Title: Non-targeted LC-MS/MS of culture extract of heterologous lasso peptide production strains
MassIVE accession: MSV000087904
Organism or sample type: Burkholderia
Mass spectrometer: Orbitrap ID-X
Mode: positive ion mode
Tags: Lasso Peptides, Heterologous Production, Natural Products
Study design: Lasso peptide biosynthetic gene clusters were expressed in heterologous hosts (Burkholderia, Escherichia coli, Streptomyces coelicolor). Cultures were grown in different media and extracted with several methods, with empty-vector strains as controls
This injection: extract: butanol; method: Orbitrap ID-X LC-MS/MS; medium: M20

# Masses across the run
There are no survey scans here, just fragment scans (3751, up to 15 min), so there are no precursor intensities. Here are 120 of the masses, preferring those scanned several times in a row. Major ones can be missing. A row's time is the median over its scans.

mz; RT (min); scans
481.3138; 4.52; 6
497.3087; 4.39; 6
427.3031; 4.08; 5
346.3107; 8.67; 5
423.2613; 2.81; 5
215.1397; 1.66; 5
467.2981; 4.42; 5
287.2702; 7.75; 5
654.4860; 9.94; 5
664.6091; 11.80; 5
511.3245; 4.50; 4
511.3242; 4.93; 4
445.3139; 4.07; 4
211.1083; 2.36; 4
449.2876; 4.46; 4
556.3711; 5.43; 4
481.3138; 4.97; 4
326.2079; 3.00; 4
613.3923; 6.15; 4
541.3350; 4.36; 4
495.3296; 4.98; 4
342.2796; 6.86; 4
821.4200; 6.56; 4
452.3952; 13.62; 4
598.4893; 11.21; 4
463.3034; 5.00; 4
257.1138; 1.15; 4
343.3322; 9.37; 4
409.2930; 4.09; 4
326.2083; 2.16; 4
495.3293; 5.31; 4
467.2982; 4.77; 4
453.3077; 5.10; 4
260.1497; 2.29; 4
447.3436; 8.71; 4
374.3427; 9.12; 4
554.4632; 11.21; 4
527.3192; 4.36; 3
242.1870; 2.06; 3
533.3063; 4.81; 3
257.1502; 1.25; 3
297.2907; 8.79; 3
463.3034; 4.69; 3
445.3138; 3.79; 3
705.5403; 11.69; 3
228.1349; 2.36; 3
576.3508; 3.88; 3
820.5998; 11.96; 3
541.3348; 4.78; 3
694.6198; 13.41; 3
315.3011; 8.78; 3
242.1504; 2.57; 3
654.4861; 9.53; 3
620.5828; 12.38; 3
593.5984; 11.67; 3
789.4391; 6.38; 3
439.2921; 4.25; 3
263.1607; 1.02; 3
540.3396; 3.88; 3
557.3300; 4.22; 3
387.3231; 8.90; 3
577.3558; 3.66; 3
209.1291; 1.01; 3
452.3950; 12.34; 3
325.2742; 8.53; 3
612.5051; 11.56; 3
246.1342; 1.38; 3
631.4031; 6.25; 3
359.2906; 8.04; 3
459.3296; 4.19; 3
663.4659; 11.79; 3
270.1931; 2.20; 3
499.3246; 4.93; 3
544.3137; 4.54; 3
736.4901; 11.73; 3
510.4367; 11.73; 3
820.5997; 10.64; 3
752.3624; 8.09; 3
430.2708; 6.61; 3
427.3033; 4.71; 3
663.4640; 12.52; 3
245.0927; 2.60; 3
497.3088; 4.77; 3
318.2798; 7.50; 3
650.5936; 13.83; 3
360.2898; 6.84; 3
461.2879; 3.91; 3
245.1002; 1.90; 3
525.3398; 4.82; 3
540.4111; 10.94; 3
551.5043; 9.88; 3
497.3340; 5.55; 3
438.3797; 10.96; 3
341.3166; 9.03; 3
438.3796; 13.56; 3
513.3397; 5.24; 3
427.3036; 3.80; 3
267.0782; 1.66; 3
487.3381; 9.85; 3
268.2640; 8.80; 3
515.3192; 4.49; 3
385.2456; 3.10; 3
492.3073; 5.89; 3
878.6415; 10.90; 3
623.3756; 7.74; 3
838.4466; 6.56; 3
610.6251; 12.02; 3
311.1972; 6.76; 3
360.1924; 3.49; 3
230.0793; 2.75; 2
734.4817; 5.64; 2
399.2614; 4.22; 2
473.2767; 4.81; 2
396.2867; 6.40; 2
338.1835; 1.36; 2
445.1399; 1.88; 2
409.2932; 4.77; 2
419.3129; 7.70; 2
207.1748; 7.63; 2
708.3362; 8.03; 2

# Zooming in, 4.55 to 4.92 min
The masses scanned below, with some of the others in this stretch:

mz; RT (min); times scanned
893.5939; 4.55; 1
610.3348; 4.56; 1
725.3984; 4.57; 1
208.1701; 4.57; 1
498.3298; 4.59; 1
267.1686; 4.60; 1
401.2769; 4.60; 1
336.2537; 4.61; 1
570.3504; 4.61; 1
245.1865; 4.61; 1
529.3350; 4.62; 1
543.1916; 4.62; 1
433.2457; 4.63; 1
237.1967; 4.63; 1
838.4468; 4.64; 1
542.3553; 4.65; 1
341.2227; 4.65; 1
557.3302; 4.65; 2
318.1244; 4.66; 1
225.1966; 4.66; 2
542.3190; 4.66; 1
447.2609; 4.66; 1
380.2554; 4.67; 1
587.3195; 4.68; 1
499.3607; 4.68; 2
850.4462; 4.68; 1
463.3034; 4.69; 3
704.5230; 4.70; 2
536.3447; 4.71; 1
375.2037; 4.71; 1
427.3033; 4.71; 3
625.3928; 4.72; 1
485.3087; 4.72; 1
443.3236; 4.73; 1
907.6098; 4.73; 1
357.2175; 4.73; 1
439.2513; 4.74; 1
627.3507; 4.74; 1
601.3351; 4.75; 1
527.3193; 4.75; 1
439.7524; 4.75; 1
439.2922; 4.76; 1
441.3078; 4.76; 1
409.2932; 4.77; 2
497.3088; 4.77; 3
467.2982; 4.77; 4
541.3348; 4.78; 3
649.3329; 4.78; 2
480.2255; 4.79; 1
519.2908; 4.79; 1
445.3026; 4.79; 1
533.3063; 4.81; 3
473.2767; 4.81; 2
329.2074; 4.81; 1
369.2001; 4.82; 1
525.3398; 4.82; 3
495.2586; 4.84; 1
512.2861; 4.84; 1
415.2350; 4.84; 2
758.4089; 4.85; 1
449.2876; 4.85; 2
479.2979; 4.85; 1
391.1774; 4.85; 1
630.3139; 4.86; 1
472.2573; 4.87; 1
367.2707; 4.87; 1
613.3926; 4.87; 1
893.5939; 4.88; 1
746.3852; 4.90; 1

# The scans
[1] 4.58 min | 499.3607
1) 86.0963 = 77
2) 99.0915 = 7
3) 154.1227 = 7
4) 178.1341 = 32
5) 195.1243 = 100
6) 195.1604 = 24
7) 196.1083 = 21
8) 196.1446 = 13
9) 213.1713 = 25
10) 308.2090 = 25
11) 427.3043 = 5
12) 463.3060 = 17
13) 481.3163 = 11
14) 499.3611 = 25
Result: Low-mass fragments fit 154.1227 C9H16NO+, 99.0915 C5H11N2+, 86.0963 C5H12N+.

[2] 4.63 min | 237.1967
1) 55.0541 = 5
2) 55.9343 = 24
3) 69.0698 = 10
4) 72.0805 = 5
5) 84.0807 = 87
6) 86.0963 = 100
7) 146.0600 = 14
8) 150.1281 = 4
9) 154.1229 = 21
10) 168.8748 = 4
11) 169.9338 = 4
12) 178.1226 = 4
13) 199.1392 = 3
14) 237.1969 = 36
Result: Tentative composition C14H25N2O+. (p = 0.79).
Peak formulas, by exact mass:
  55.0541 = C4H7+
  69.0698 = C5H9+
  72.0805 = C4H10N+
  84.0807 = C5H10N+
  86.0963 = C5H12N+
  154.1229 = C9H16NO+
  178.1226 = C11H16NO+
  237.1969 = precursor

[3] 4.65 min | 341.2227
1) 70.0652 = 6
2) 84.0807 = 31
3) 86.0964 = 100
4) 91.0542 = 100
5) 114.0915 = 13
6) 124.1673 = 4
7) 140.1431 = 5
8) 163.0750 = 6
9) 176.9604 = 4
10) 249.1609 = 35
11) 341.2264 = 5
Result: Ion C21H29N2O2+, likely [M+H]+ of C21H28N2O2; structure open. (p = 0.80).
Peak formulas, by exact mass:
  70.0652 = C4H8N+
  84.0807 = C5H10N+
  86.0964 = C5H12N+
  91.0542 = C7H7+
  114.0915 = C6H12NO+
  140.1431 = C9H18N+
  163.0750 = C10H11O2+
  249.1609 = C14H21N2O2+
  341.2264 = precursor

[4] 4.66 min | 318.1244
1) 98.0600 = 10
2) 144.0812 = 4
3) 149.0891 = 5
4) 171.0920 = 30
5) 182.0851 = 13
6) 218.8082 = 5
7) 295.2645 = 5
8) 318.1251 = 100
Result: Tentative composition C19H16N3O2+. This scan alone may not settle the call. (p = 0.73).
Peak formulas, by exact mass:
  98.0600 = C5H8NO+
  144.0812 = C10H10N+
  171.0920 = C11H11N2+
  318.1251 = precursor

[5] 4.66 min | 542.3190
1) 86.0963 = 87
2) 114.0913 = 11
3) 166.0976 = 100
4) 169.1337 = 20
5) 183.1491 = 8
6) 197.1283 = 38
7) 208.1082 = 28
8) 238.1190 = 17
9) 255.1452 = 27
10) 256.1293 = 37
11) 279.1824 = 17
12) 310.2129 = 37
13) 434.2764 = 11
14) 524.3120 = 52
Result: Low-mass fragments fit 169.1337 C9H17N2O+, 166.0976 C8H12N3O+, 114.0913 C6H12NO+, 86.0963 C5H12N+.

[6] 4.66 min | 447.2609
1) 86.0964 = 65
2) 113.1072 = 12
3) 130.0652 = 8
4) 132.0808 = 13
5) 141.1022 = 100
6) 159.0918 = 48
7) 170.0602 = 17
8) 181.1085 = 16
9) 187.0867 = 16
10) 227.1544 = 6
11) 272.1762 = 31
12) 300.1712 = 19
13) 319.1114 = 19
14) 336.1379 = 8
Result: Ion C23H35N4O5+, likely [M+H]+ of C23H34N4O5; structure open. This scan alone may not settle the call. (p = 0.85).
Peak formulas, by exact mass:
  86.0964 = C5H12N+
  113.1072 = C6H13N2+
  130.0652 = C9H8N+
  132.0808 = C9H10N+
  141.1022 = C7H13N2O+
  159.0918 = C10H11N2+
  170.0602 = C11H8NO+
  181.1085 = C8H13N4O+
  187.0867 = C11H11N2O+
  227.1544 = C15H19N2+
  272.1762 = C16H22N3O+
  300.1712 = C17H22N3O2+

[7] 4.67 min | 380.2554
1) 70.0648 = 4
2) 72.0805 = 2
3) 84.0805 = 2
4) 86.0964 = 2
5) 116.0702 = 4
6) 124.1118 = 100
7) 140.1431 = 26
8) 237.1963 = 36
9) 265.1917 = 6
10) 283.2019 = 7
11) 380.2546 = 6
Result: The ion is C20H34N3O4+. (p = 0.97).
Peak formulas, by exact mass:
  70.0648 = C4H8N+
  124.1118 = C8H14N+
  140.1431 = C9H18N+
  237.1963 = C14H25N2O+
  265.1917 = C15H25N2O2+
  283.2019 = C15H27N2O3+
  380.2546 = precursor

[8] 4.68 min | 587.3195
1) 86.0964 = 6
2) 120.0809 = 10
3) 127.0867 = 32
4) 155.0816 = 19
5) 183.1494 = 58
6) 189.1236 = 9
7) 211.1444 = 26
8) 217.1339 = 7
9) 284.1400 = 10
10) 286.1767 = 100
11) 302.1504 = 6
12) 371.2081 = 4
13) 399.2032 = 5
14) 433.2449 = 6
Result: Ion C29H43N6O7+, likely [M+H]+ of C29H42N6O7; structure open. (p = 1.00).
Peak formulas, by exact mass:
  86.0964 = C5H12N+
  120.0809 = C8H10N+
  127.0867 = C6H11N2O+
  155.0816 = C7H11N2O2+
  183.1494 = C10H19N2O+
  189.1236 = C8H17N2O3+
  211.1444 = C11H19N2O2+
  217.1339 = C13H17N2O+
  284.1400 = C16H18N3O2+
  286.1767 = C13H24N3O4+
  302.1504 = C16H20N3O3+
  399.2032 = C21H27N4O4+
  433.2449 = C22H33N4O5+
Possible structures for C29H42N6O7 [M+H]+ (probability):
  CC(C)CC(NC(=O)C1CCCN1C(=O)C(Cc1ccccc1)NC(=O)C1CCCN1C(=O)CN)C(=O)NCC(=O)O (in silico) 0.13
  CCC(C)C(NC(=O)C1CCCN1C(=O)C(Cc1ccccc1)NC(=O)C1CCCN1C(=O)CN)C(=O)NCC(=O)O (in silico) 0.06
  none of these 0.81

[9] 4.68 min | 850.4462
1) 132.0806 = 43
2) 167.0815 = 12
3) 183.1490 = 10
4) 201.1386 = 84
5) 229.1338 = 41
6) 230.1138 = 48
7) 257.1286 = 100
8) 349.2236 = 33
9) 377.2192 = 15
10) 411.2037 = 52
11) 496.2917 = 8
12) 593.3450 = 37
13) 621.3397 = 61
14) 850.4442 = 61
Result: Tentative composition C42H60N9O10+. (p = 0.59).
Peak formulas, by exact mass:
  132.0806 = C9H10N+
  167.0815 = C8H11N2O2+
  183.1490 = C10H19N2O+
  201.1386 = C13H17N2+
  229.1338 = C14H17N2O+
  230.1138 = C9H16N3O4+
  257.1286 = C15H17N2O2+
  850.4442 = precursor

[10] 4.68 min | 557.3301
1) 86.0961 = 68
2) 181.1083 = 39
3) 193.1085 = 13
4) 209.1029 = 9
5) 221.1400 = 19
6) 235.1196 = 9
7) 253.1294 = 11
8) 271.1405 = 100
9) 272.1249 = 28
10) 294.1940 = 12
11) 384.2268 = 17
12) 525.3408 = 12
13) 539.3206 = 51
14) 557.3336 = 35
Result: Tentative composition C25H45N6O8+. Another ion of the same compound would help confirm this. (p = 0.60).
Peak formulas, by exact mass:
  86.0961 = C5H12N+
  181.1083 = C8H13N4O+
  193.1085 = C9H13N4O+
  221.1400 = C11H17N4O+
  235.1196 = C11H15N4O2+
  271.1405 = C11H19N4O4+
  272.1249 = C11H18N3O5+
  294.1940 = C16H26N2O3+•
  384.2268 = C22H30N3O3+
  539.3206 = C25H43N6O7+
  557.3336 = precursor

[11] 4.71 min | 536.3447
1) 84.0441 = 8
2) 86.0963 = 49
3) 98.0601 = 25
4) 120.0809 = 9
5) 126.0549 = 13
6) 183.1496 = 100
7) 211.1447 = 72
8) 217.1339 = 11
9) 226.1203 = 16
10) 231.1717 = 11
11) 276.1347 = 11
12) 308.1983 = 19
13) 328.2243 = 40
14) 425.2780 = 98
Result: Ion C27H46N5O6+, likely [M+H]+ of C27H45N5O6; structure open. This scan alone may not settle the call. (p = 0.77).
Peak formulas, by exact mass:
  84.0441 = C4H6NO+
  86.0963 = C5H12N+
  98.0601 = C5H8NO+
  120.0809 = C8H10N+
  126.0549 = C6H8NO2+
  183.1496 = C10H19N2O+
  211.1447 = C11H19N2O2+
  217.1339 = C13H17N2O+
  276.1347 = C14H18N3O3+

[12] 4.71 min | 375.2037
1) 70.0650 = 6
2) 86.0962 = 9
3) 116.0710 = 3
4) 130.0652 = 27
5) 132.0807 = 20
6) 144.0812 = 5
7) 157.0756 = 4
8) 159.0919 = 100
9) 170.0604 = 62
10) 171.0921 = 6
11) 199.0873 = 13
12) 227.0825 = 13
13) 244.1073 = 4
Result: Tentatively CC(C)CC(NC(=O)CNC(=O)C(N)Cc1c[nH]c2ccccc12)C(=O)O or a related isomer (C19H26N4O4, [M+H]+). (p = 0.51).
Peak formulas, by exact mass:
  70.0650 = C4H8N+
  86.0962 = C5H12N+
  130.0652 = C9H8N+
  132.0807 = C9H10N+
  144.0812 = C10H10N+
  157.0756 = C10H9N2+
  159.0919 = C10H11N2+
  170.0604 = C11H8NO+
  171.0921 = C11H11N2+
  199.0873 = C12H11N2O+
  227.0825 = C13H11N2O2+

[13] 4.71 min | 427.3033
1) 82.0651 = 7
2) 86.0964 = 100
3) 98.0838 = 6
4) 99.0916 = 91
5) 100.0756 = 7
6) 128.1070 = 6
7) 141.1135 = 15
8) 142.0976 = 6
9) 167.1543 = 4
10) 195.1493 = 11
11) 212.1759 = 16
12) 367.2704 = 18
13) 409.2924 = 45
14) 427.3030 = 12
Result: [M+H]+ of leupeptin (C20H38N6O4); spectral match. CC(=O)NC(CC(C)C)C(=O)NC(CC(C)C)C(=O)NC(C=O)CCCN=C(N)N Isomers are not excluded.
Peak formulas, by exact mass:
  82.0651 = C5H8N+
  86.0964 = C5H12N+
  99.0916 = C5H11N2+
  100.0756 = C5H10NO+
  128.1070 = C7H14NO+
  141.1135 = C6H13N4+
  142.0976 = C6H12N3O+
  167.1543 = C10H19N2+
  195.1493 = C11H19N2O+
  212.1759 = C11H22N3O+
  367.2704 = C19H35N4O3+
  409.2924 = C20H37N6O3+
  427.3030 = precursor

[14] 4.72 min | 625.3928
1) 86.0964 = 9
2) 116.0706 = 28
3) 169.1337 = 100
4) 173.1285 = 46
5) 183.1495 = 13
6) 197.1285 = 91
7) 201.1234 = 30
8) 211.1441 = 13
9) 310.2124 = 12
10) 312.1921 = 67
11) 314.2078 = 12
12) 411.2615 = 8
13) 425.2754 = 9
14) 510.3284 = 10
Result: Ion C30H53N6O8+, likely [M+H]+ of C30H52N6O8; structure open. (p = 1.00).
Peak formulas, by exact mass:
  86.0964 = C5H12N+
  116.0706 = C5H10NO2+
  169.1337 = C9H17N2O+
  173.1285 = C8H17N2O2+
  183.1495 = C10H19N2O+
  197.1285 = C10H17N2O2+
  201.1234 = C9H17N2O3+
  211.1441 = C11H19N2O2+
  310.2124 = C16H28N3O3+
  312.1921 = C15H26N3O4+
  314.2078 = C15H28N3O4+
  411.2615 = C20H35N4O5+
  425.2754 = C21H37N4O5+
  510.3284 = C25H44N5O6+

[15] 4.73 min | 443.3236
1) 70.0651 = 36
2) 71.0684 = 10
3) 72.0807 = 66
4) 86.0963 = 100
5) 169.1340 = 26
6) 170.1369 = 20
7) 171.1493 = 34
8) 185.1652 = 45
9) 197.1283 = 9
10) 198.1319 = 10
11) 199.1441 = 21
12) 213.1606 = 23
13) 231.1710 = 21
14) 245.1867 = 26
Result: Ion C22H43N4O5+, likely [M+H]+ of C22H42N4O5; structure open. (p = 0.94).
Peak formulas, by exact mass:
  70.0651 = C4H8N+
  72.0807 = C4H10N+
  86.0963 = C5H12N+
  169.1340 = C9H17N2O+
  171.1493 = C9H19N2O+
  185.1652 = C10H21N2O+
  197.1283 = C10H17N2O2+
  199.1441 = C10H19N2O2+
  213.1606 = C11H21N2O2+
  231.1710 = C11H23N2O3+
  245.1867 = C12H25N2O3+

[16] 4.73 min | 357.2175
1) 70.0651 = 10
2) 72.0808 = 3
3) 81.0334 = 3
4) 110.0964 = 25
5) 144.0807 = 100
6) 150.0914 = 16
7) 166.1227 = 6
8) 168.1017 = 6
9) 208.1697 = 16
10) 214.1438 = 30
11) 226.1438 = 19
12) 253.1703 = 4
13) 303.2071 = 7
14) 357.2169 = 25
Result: Ion C21H29N2O3+, likely [M+H]+ of C21H28N2O3; structure open. (p = 0.95). Likely class: Corynanthean-type alkaloids.
Peak formulas, by exact mass:
  70.0651 = C4H8N+
  110.0964 = C7H12N+
  144.0807 = C10H10N+
  150.0914 = C9H12NO+
  166.1227 = C10H16NO+
  168.1017 = C9H14NO2+
  208.1697 = C13H22NO+
  214.1438 = C11H20NO3+
  226.1438 = C12H20NO3+
  253.1703 = C17H21N2+
  303.2071 = C18H27N2O2+
  357.2169 = precursor
Possible structures for C21H28N2O3 [M+H]+ (probability):
  CCC1CN2CCc3c([nH]c4ccccc34)C2CC1C(CO)C(=O)OC 0.50
  none of these 0.50

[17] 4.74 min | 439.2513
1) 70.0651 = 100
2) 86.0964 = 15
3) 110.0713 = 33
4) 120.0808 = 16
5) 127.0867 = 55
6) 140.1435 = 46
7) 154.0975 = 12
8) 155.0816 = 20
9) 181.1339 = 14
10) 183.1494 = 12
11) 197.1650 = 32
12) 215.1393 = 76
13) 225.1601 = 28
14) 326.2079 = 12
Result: Low-mass fragments fit 155.0816 C7H11N2O2+, 154.0975 C7H12N3O+, 140.1435 C9H18N+, 127.0867 C6H11N2O+, 120.0808 C8H10N+, 110.0713 C5H8N3+, 86.0964 C5H12N+, 70.0651 C4H8N+.

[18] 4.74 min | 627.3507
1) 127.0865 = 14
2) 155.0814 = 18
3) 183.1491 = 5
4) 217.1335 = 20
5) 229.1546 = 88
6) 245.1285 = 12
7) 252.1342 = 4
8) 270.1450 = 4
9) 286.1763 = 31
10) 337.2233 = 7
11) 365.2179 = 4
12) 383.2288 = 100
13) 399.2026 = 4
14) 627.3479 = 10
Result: Likely Isoleucine, L-prolyl-phenylalanyl-prolylglycyl-prolyl-, CCC(C)C(NC(=O)C1CCCN1C(=O)CNC(=O)C1CCCN1C(=O)C(Cc1ccccc1)NC(=O)C1CCCN1)C(=O)O or a close isomer (C32H46N6O7, [M+H]+). (p = 0.72).
Peak formulas, by exact mass:
  127.0865 = C6H11N2O+
  155.0814 = C7H11N2O2+
  183.1491 = C10H19N2O+
  217.1335 = C13H17N2O+
  229.1546 = C11H21N2O3+
  245.1285 = C14H17N2O2+
  270.1450 = C12H20N3O4+
  286.1763 = C13H24N3O4+
  383.2288 = C18H31N4O5+
  399.2026 = C21H27N4O4+
  627.3479 = precursor

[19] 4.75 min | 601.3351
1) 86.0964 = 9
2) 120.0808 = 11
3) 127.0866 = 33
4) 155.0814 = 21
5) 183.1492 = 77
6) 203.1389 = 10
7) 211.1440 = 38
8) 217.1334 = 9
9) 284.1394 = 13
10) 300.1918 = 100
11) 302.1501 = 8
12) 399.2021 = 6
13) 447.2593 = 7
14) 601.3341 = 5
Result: Ion C30H45N6O7+, likely [M+H]+ of C30H44N6O7; structure open. (p = 0.96).
Peak formulas, by exact mass:
  86.0964 = C5H12N+
  120.0808 = C8H10N+
  127.0866 = C6H11N2O+
  155.0814 = C7H11N2O2+
  183.1492 = C10H19N2O+
  203.1389 = C9H19N2O3+
  211.1440 = C11H19N2O2+
  217.1334 = C13H17N2O+
  284.1394 = C16H18N3O2+
  300.1918 = C14H26N3O4+
  302.1501 = C16H20N3O3+
  399.2021 = C21H27N4O4+
  447.2593 = C23H35N4O5+
  601.3341 = precursor
Possible structures for C30H44N6O7 [M+H]+ (probability):
  CC(C)CC(NC(=O)C1CCCN1C(=O)C(Cc1ccccc1)NC(=O)C1CCCN1C(=O)CN)C(=O)NC(C)C(=O)O (in silico) 0.08
  CCC(C)C(NC(=O)C1CCCN1C(=O)C(Cc1ccccc1)NC(=O)C1CCCN1C(=O)CN)C(=O)NC(C)C(=O)O (in silico) 0.04
  none of these 0.88

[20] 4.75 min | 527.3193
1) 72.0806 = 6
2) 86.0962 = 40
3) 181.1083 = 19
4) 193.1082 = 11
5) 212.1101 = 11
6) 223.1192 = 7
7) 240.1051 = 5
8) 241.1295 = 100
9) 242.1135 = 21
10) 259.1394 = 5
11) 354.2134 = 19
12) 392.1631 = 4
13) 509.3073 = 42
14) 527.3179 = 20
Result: Tentative composition C24H43N6O7+. (p = 0.73).
Peak formulas, by exact mass:
  72.0806 = C4H10N+
  86.0962 = C5H12N+
  181.1083 = C8H13N4O+
  193.1082 = C9H13N4O+
  223.1192 = C10H15N4O2+
  241.1295 = C10H17N4O3+
  242.1135 = C10H16N3O4+
  259.1394 = C10H19N4O4+
  354.2134 = C16H28N5O4+
  509.3073 = C24H41N6O6+
  527.3179 = precursor

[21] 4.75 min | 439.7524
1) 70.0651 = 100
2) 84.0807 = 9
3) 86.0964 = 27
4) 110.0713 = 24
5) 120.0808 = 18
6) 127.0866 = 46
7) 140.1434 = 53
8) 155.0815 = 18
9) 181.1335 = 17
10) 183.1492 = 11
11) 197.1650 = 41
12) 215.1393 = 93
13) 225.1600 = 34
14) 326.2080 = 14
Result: Low-mass fragments fit 155.0815 C7H11N2O2+, 140.1434 C9H18N+, 127.0866 C6H11N2O+, 120.0808 C8H10N+, 110.0713 C5H8N3+, 86.0964 C5H12N+, 84.0807 C5H10N+, 70.0651 C4H8N+.

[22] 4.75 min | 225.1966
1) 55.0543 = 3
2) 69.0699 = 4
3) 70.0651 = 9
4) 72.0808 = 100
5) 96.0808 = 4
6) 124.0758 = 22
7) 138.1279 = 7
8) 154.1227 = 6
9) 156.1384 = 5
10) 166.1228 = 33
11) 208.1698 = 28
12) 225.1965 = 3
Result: Ion C13H25N2O+, likely [M+H]+ of C13H24N2O; structure open. (p = 0.71).
Peak formulas, by exact mass:
  69.0699 = C5H9+
  70.0651 = C4H8N+
  72.0808 = C4H10N+
  96.0808 = C6H10N+
  124.0758 = C7H10NO+
  138.1279 = C9H16N+
  154.1227 = C9H16NO+
  156.1384 = C9H18NO+
  166.1228 = C10H16NO+
  208.1698 = C13H22NO+
  225.1965 = precursor

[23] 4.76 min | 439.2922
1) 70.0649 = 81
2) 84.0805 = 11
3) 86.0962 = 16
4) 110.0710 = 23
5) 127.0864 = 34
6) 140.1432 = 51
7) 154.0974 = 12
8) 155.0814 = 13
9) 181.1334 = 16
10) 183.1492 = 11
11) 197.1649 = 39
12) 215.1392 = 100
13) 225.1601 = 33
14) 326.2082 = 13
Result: Ion C22H39N4O5+, likely [M+H]+ of C22H38N4O5; structure open. (p = 0.91).
Peak formulas, by exact mass:
  70.0649 = C4H8N+
  84.0805 = C5H10N+
  86.0962 = C5H12N+
  110.0710 = C5H8N3+
  127.0864 = C6H11N2O+
  140.1432 = C9H18N+
  154.0974 = C7H12N3O+
  155.0814 = C7H11N2O2+
  181.1334 = C10H17N2O+
  183.1492 = C10H19N2O+
  197.1649 = C11H21N2O+
  215.1392 = C10H19N2O3+
  225.1601 = C12H21N2O2+
  326.2082 = C16H28N3O4+

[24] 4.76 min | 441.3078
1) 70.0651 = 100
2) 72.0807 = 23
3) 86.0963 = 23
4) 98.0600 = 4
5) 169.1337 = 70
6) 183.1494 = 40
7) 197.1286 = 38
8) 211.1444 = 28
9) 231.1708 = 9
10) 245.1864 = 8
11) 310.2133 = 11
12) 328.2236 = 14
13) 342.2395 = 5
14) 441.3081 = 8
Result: Ion C22H41N4O5+, likely [M+H]+ of C22H40N4O5; structure open. (p = 1.00).
Peak formulas, by exact mass:
  70.0651 = C4H8N+
  72.0807 = C4H10N+
  86.0963 = C5H12N+
  98.0600 = C5H8NO+
  169.1337 = C9H17N2O+
  183.1494 = C10H19N2O+
  197.1286 = C10H17N2O2+
  211.1444 = C11H19N2O2+
  231.1708 = C11H23N2O3+
  245.1864 = C12H25N2O3+
  310.2133 = C16H28N3O3+
  328.2236 = C16H30N3O4+
  342.2395 = C17H32N3O4+
  441.3081 = precursor

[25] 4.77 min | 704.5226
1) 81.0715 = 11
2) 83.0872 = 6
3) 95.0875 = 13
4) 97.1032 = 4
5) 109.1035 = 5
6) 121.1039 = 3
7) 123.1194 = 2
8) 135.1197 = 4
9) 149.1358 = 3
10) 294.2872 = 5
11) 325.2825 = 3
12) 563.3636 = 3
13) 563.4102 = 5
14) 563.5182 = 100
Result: The ion is C38H75NO8P+. (p = 0.91).
Peak formulas, by exact mass:
  563.5182 = C33H72O4P+

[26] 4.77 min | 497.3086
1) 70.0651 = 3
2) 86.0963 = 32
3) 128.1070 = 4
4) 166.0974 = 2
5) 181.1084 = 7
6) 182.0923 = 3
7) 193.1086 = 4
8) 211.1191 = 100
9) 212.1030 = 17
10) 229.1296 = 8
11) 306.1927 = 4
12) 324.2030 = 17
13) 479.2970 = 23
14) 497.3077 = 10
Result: Tentative composition C23H41N6O6+. (p = 0.75).
Peak formulas, by exact mass:
  86.0963 = C5H12N+
  181.1084 = C8H13N4O+
  193.1086 = C9H13N4O+
  211.1191 = C9H15N4O2+
  212.1030 = C9H14N3O3+
  229.1296 = C9H17N4O3+
  324.2030 = C15H26N5O3+
  479.2970 = C23H39N6O5+
  497.3077 = precursor

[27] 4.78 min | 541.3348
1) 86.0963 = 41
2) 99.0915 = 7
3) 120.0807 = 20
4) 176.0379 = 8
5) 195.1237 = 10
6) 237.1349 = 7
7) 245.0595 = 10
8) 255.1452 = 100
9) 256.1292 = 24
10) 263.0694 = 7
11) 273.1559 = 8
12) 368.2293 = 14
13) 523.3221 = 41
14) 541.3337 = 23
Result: Losses from the precursor: H2O to 523.3221. Low-mass fragments fit 120.0807 C8H10N+, 99.0915 C5H11N2+, 86.0963 C5H12N+.

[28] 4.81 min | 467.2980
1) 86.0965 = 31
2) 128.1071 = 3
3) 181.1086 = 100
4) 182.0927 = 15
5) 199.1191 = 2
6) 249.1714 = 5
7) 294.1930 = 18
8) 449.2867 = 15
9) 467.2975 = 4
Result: Tentative composition C22H39N6O5+. (p = 0.50).
Peak formulas, by exact mass:
  86.0965 = C5H12N+
  181.1086 = C8H13N4O+
  182.0927 = C8H12N3O2+
  249.1714 = C13H21N4O+
  294.1930 = C14H24N5O2+
  449.2867 = C22H37N6O4+
  467.2975 = precursor

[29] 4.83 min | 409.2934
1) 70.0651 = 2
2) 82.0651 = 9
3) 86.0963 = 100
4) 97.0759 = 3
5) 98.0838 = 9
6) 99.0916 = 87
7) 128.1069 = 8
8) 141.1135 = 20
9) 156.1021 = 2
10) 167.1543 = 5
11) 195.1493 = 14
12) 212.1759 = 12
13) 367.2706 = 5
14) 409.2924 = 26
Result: Appears at about the same time as scan 13, and the two masses fit one molecule, C20H38N6O4, as [M+H]+ there and [M+H-H2O]+ here. The ion is then C20H37N6O3+.
Peak formulas, by exact mass:
  82.0651 = C5H8N+
  86.0963 = C5H12N+
  99.0916 = C5H11N2+
  128.1069 = C7H14NO+
  141.1135 = C6H13N4+
  156.1021 = C8H14NO2+
  167.1543 = C10H19N2+
  195.1493 = C11H19N2O+
  212.1759 = C11H22N3O+
  367.2706 = C19H35N4O3+
  409.2924 = precursor

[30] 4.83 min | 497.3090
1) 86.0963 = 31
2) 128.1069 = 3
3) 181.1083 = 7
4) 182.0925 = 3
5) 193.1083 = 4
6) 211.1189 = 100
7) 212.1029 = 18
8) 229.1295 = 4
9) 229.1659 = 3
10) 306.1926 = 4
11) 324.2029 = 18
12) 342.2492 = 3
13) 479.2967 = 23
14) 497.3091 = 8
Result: Tentative composition C23H41N6O6+. (p = 0.75).
Peak formulas, by exact mass:
  86.0963 = C5H12N+
  181.1083 = C8H13N4O+
  193.1083 = C9H13N4O+
  211.1189 = C9H15N4O2+
  212.1029 = C9H14N3O3+
  229.1295 = C9H17N4O3+
  324.2029 = C15H26N5O3+
  479.2967 = C23H39N6O5+
  497.3091 = precursor

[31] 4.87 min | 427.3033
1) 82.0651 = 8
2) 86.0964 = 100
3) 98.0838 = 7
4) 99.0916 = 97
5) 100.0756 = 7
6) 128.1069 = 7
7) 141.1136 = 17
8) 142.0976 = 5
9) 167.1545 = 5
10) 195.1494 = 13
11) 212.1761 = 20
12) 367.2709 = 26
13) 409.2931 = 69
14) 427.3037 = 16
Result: Neutral formula C20H38N6O4 ([M+H]+); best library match leupeptin, SMILES CC(=O)NC(CC(C)C)C(=O)NC(CC(C)C)C(=O)NC(C=O)CCCN=C(N)N. Regioisomers cannot be ruled out by MS2.
Peak formulas, by exact mass:
  82.0651 = C5H8N+
  86.0964 = C5H12N+
  99.0916 = C5H11N2+
  100.0756 = C5H10NO+
  128.1069 = C7H14NO+
  141.1136 = C6H13N4+
  142.0976 = C6H12N3O+
  167.1545 = C10H19N2+
  195.1494 = C11H19N2O+
  212.1761 = C11H22N3O+
  367.2709 = C19H35N4O3+
  409.2931 = C20H37N6O3+
  427.3037 = precursor

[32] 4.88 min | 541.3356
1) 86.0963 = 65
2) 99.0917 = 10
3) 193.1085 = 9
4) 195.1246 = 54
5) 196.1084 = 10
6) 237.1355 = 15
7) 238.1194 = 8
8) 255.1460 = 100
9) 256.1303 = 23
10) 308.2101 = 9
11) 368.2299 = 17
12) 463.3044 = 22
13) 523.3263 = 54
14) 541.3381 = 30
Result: Tentative composition C25H45N6O7+. Another ion of the same compound would help confirm this. (p = 0.76).
Peak formulas, by exact mass:
  86.0963 = C5H12N+
  99.0917 = C5H11N2+
  193.1085 = C9H13N4O+
  195.1246 = C9H15N4O+
  196.1084 = C9H14N3O2+
  237.1355 = C11H17N4O2+
  238.1194 = C11H16N3O3+
  255.1460 = C11H19N4O3+
  368.2299 = C17H30N5O4+
  523.3263 = C25H43N6O6+
  541.3381 = precursor

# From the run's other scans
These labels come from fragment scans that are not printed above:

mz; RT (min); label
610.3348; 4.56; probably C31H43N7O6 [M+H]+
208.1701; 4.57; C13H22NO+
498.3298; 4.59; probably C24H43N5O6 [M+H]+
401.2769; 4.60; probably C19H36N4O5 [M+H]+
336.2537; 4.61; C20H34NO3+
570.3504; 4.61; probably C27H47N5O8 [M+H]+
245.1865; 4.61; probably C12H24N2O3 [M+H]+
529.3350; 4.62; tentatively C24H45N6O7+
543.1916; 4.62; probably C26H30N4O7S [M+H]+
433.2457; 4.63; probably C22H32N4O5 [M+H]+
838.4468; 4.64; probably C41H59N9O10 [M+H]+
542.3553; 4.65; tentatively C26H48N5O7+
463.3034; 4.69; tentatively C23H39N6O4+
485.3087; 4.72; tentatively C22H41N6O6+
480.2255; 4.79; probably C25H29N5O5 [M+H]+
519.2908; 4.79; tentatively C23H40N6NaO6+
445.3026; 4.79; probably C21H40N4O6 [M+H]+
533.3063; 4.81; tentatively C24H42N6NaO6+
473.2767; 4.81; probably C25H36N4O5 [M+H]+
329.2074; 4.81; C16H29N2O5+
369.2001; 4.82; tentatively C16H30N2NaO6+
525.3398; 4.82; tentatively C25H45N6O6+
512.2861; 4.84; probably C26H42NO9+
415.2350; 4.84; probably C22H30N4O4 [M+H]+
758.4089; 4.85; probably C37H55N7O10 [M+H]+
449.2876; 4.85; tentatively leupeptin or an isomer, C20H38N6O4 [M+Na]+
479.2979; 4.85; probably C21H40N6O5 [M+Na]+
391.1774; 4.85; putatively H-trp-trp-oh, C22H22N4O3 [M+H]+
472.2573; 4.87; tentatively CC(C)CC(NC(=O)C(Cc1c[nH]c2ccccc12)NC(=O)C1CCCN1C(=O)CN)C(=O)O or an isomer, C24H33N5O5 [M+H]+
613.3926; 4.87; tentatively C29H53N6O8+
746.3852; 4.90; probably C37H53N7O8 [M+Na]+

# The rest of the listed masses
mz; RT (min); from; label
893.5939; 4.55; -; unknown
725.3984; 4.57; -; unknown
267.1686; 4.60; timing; probably [M+Na]+ of the molecule that gives 245.1865 (C12H24N2O3)
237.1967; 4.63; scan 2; tentatively C14H25N2O+
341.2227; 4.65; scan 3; probably C21H28N2O2 [M+H]+
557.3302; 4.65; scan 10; tentatively C25H45N6O8+
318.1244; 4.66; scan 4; tentatively C19H16N3O2+
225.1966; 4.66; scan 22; probably C13H24N2O [M+H]+
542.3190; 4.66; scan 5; unknown
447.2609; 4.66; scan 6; probably C23H34N4O5 [M+H]+
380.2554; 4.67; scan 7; C20H34N3O4+
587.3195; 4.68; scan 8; probably C29H42N6O7 [M+H]+
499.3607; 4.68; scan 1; unknown
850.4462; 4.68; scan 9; tentatively C42H60N9O10+
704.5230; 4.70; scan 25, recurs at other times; C38H75NO8P+ (perhaps background, or a peak's tail)
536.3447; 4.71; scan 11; probably C27H45N5O6 [M+H]+
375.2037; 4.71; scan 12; tentatively CC(C)CC(NC(=O)CNC(=O)C(N)Cc1c[nH]c2ccccc12)C(=O)O or an isomer, C19H26N4O4 [M+H]+
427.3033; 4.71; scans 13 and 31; putatively leupeptin or an isomer, C20H38N6O4 [M+H]+
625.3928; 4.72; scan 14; probably C30H52N6O8 [M+H]+
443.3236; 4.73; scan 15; probably C22H42N4O5 [M+H]+
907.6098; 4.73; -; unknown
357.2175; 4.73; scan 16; probably C21H28N2O3 [M+H]+
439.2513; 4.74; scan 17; unknown
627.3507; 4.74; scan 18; likely Isoleucine, L-prolyl-phenylalanyl-prolylglycyl-prolyl- or an isomer, C32H46N6O7 [M+H]+
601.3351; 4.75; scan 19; probably C30H44N6O7 [M+H]+
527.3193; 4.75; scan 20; tentatively C24H43N6O7+
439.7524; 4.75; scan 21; unknown
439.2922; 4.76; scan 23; probably C22H38N4O5 [M+H]+
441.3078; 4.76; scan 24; probably C22H40N4O5 [M+H]+
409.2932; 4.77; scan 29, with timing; probably [M+H-H2O]+ of the molecule that gives 427.3033 (putatively leupeptin or an isomer)
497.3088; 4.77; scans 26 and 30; tentatively C23H41N6O6+
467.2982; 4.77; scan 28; tentatively C22H39N6O5+
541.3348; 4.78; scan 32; tentatively C25H45N6O7+
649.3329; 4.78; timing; probably [M+Na]+ of the molecule that gives 627.3507 (C32H46N6O7)
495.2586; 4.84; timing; probably [M+Na]+ of the molecule that gives 473.2767 (C25H36N4O5)
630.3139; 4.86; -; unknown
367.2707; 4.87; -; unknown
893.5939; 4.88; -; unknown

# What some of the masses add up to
- At 4.61 min, 2 masses probably come from one molecule, C12H24N2O3: 245.1865 [M+H]+ and 267.1686 [M+Na]+.
- At 4.71 min, 2 masses probably come from one molecule, putatively leupeptin or an isomer (C20H38N6O4): 427.3033 [M+H]+ and 409.2932 [M+H-H2O]+.
- At 4.74 min, 2 masses probably come from one molecule, likely Isoleucine, L-prolyl-phenylalanyl-prolylglycyl-prolyl- or an isomer (C32H46N6O7): 627.3507 [M+H]+ and 649.3329 [M+Na]+.
- At 4.81 min, 2 masses probably come from one molecule, C25H36N4O5: 473.2767 [M+H]+ and 495.2586 [M+Na]+.